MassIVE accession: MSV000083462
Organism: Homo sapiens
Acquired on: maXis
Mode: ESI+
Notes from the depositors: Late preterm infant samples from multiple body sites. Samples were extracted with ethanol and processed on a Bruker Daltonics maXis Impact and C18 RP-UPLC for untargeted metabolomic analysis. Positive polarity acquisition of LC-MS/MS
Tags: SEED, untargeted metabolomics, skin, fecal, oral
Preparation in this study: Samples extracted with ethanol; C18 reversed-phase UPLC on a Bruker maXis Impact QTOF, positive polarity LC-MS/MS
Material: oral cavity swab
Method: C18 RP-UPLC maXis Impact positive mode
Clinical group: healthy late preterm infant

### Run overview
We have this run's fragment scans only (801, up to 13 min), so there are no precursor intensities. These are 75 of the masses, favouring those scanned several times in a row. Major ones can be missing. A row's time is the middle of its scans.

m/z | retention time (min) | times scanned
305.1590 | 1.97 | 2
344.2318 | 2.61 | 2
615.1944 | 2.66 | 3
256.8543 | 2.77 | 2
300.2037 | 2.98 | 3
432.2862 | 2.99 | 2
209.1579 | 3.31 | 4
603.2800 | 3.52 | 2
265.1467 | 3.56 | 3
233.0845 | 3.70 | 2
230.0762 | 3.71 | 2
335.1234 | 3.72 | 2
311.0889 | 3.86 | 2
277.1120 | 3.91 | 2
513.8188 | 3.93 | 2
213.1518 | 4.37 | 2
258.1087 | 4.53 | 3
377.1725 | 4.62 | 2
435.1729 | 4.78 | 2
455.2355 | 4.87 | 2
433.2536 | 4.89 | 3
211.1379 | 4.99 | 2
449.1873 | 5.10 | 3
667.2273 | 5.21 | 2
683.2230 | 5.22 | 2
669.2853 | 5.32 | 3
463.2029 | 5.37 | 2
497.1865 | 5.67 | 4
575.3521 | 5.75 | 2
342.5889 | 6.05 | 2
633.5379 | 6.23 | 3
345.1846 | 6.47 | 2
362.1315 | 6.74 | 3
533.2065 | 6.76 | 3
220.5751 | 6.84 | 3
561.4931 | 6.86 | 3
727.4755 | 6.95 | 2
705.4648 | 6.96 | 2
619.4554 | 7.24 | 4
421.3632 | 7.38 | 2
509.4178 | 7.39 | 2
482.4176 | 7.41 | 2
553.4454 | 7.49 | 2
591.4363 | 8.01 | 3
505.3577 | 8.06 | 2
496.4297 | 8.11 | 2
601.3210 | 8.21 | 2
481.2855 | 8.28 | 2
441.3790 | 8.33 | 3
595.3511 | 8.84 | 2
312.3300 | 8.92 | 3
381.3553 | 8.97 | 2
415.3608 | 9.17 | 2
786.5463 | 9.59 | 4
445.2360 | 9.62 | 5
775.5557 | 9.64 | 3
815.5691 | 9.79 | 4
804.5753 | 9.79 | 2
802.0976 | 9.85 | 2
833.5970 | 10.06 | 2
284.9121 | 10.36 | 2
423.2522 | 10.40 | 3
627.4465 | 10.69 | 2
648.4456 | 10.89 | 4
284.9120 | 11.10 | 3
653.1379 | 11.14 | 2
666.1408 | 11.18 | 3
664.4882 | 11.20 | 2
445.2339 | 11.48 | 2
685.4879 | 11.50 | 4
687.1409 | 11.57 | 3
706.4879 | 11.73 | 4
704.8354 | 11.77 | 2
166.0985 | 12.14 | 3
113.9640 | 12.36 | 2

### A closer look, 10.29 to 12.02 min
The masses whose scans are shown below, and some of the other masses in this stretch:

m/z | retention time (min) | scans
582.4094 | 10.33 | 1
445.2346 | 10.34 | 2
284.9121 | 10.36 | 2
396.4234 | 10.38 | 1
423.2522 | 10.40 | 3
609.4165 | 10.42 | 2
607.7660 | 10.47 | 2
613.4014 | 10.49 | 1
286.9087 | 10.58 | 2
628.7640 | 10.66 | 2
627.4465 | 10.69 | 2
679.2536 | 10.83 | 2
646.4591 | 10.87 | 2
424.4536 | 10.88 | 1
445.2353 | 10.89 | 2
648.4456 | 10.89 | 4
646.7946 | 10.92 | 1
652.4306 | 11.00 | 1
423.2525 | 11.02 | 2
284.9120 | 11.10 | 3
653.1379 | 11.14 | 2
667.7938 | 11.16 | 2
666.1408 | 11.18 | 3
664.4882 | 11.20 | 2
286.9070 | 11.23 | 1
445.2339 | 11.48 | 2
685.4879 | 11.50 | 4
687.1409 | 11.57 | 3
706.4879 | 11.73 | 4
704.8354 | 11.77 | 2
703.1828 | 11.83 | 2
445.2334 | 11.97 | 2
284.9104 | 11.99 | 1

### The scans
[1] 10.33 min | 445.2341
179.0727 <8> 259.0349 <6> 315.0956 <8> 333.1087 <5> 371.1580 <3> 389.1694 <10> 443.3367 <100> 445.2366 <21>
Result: Ion formula probably C20H39NaO7P+. Much of the strong signal is not assigned to this ion.

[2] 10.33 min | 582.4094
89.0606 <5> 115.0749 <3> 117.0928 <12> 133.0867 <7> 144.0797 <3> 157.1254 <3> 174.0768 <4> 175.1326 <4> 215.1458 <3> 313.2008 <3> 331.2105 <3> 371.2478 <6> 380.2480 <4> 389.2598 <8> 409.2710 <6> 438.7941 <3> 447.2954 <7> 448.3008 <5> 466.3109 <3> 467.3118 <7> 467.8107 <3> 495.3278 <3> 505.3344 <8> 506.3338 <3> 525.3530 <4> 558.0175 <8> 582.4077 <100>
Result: Fragments with one fitting formula: 117.0928 C6H13O2+, 89.0606 C4H9O2+. Possible markers: 89.0606 (polyethylene glycol unit).

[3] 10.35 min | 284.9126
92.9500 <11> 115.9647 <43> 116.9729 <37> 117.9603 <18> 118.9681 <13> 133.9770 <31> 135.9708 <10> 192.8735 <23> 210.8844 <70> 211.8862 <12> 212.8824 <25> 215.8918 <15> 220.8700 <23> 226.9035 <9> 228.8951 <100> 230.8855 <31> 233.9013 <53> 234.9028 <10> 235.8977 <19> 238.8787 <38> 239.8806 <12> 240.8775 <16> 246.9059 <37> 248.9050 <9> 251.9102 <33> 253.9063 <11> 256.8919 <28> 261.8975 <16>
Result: Likely inorganic or metal-containing ion.

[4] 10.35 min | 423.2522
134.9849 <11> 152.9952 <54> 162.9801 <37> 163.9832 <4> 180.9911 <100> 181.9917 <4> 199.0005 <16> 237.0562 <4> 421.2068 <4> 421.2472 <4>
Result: Ion C20H40O7P+, likely [M+H]+ of C20H39O7P; structure open. A better scan would help confirm this.
Peaks:
  m/z 134.9849 C3H4O4P+
  m/z 152.9952 C3H6O5P+
  m/z 162.9801 C4H4O5P+
  m/z 180.9911 C4H6O6P+
  m/z 199.0005 C4H8O7P+
Ranked candidates for C20H39O7P [M+H]+:
  dibutyl 2-dibutoxyphosphorylbutanedioate, CCCCOC(=O)CC(C(=O)OCCCC)P(=O)(OCCCC)OCCCC (30%)
  (1,4-dioctoxy-1,4-dioxobutan-2-yl)phosphonic acid, CCCCCCCCOC(=O)CC(C(=O)OCCCCCCCC)P(=O)(O)O (11%)
  something else (59%)

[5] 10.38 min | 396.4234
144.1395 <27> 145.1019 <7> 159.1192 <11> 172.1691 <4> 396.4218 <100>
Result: Ion formula probably C26H54NO+.
Peaks:
  m/z 144.1395 C8H18NO+
  m/z 172.1691 C10H22NO+
  m/z 396.4218 C26H54NO+ (precursor)
Ranked candidates for C26H53NO [M+H]+:
  N-octadecyloctanamide, CCCCCCCCCCCCCCCCCCNC(=O)CCCCCCC (27%)
  CCCCCCCCCCCCCCCCCCNC(=O)C(CCC)CCC (in silico) (4%)
  something else (69%)

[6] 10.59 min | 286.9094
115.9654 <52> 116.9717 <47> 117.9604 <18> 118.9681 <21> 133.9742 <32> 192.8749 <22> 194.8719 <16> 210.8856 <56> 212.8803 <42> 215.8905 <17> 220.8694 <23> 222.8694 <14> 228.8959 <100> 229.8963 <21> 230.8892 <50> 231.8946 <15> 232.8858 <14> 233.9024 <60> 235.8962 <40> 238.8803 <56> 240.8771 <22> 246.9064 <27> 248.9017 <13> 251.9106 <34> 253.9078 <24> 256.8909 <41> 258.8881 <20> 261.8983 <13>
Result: Likely inorganic or metal-containing ion.

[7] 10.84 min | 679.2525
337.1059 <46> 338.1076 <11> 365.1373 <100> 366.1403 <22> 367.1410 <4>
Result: Candidate ion formulas, none certain: C40H39O10+ 0.23.

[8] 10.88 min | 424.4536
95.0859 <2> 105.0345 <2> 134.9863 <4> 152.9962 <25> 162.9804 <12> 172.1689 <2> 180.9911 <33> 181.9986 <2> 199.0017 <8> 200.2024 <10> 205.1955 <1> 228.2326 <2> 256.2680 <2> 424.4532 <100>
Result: The ion is C28H58NO+. A better scan would help confirm this.

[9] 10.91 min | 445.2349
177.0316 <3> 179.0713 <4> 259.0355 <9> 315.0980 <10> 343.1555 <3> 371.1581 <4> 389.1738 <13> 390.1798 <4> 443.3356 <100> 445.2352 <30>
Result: Ion formula probably C20H39NaO7P+. Much of the strong signal is not assigned to this ion.

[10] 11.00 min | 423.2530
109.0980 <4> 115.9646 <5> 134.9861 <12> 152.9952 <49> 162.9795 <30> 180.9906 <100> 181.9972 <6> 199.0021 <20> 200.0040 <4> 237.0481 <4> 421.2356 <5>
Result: [M+H]+ of C20H39O7P; best candidate, uncertain: dibutyl 2-dibutoxyphosphorylbutanedioate, CCCCOC(=O)CC(C(=O)OCCCC)P(=O)(OCCCC)OCCCC. A better scan would help confirm this.
Peaks:
  m/z 134.9861 C3H4O4P+
  m/z 152.9952 C3H6O5P+
  m/z 162.9795 C4H4O5P+
  m/z 180.9906 C4H6O6P+
Ranked candidates for C20H39O7P [M+H]+:
  dibutyl 2-dibutoxyphosphorylbutanedioate, CCCCOC(=O)CC(C(=O)OCCCC)P(=O)(OCCCC)OCCCC (58%)
  something else (42%)

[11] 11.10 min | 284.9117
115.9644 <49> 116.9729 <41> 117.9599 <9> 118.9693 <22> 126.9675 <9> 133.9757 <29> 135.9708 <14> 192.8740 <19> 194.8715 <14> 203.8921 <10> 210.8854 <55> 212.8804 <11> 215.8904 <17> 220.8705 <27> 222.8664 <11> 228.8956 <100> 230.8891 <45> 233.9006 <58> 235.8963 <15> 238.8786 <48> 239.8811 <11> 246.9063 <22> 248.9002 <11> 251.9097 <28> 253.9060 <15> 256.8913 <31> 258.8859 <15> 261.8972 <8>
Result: Likely inorganic or metal-containing ion.

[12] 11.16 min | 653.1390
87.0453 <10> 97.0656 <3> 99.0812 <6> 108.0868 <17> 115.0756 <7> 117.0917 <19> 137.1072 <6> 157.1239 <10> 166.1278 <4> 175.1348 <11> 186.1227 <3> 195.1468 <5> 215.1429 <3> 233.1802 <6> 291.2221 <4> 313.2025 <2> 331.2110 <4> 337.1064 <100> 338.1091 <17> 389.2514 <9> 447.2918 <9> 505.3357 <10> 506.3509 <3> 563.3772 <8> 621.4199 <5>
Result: Fragments with one fitting formula: 87.0453 C4H7O2+.

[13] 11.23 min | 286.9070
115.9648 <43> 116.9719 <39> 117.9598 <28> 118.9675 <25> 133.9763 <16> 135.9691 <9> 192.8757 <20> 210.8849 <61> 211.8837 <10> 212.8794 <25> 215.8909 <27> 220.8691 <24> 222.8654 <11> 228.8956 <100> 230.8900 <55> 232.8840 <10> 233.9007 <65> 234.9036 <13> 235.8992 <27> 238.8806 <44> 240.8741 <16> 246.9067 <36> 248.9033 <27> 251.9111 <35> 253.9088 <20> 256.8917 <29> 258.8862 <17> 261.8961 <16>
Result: Likely inorganic or metal-containing ion.

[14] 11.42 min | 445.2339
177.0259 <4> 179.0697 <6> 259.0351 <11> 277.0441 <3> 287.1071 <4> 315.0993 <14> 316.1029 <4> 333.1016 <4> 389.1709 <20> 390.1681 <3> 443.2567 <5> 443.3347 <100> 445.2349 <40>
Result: Ion formula probably C20H39NaO7P+.

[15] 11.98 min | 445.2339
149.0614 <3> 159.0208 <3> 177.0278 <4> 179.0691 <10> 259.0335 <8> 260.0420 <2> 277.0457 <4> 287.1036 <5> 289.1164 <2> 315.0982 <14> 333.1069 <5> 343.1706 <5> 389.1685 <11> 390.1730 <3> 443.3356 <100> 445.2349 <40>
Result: Ion formula probably C20H39NaO7P+. Much of the strong signal is not assigned to this ion.

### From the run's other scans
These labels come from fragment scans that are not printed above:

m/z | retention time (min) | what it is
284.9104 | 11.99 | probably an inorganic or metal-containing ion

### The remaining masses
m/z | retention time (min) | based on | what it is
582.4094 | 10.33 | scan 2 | unlabelled
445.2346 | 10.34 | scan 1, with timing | probably [M+Na]+ of the molecule that gives 423.2522 (C20H39O7P)
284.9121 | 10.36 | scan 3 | probably an inorganic or metal-containing ion
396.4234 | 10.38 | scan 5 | tentatively C26H54NO+
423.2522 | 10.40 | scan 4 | probably C20H39O7P [M+H]+
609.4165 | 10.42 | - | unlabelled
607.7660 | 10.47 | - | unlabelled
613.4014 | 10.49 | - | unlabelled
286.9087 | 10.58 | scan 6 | probably an inorganic or metal-containing ion
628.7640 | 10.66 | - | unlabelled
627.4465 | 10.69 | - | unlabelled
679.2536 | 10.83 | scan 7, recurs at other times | unlabelled (perhaps background, or a peak's tail)
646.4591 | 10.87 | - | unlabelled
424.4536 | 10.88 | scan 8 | probably C28H58NO+
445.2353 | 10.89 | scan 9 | tentatively C20H39NaO7P+ (the spectrum may be mixed)
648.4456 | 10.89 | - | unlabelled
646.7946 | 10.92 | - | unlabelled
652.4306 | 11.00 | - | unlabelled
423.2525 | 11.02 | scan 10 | tentatively dibutyl 2-dibutoxyphosphorylbutanedioate, C20H39O7P [M+H]+, usually a lab contaminant
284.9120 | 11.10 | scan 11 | probably an inorganic or metal-containing ion
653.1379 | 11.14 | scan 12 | unlabelled
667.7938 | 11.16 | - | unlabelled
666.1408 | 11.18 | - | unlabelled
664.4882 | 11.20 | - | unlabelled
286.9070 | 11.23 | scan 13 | probably an inorganic or metal-containing ion
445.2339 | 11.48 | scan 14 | tentatively C20H39NaO7P+
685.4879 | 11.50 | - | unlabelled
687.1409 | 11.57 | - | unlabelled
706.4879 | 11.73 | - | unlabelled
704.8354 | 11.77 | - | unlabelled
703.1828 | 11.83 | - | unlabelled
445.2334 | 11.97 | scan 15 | tentatively C20H39NaO7P+ (the spectrum may be mixed)

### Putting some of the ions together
- At 10.40 min, 2 masses probably come from one molecule, C20H39O7P: 423.2522 [M+H]+ and 445.2346 [M+Na]+.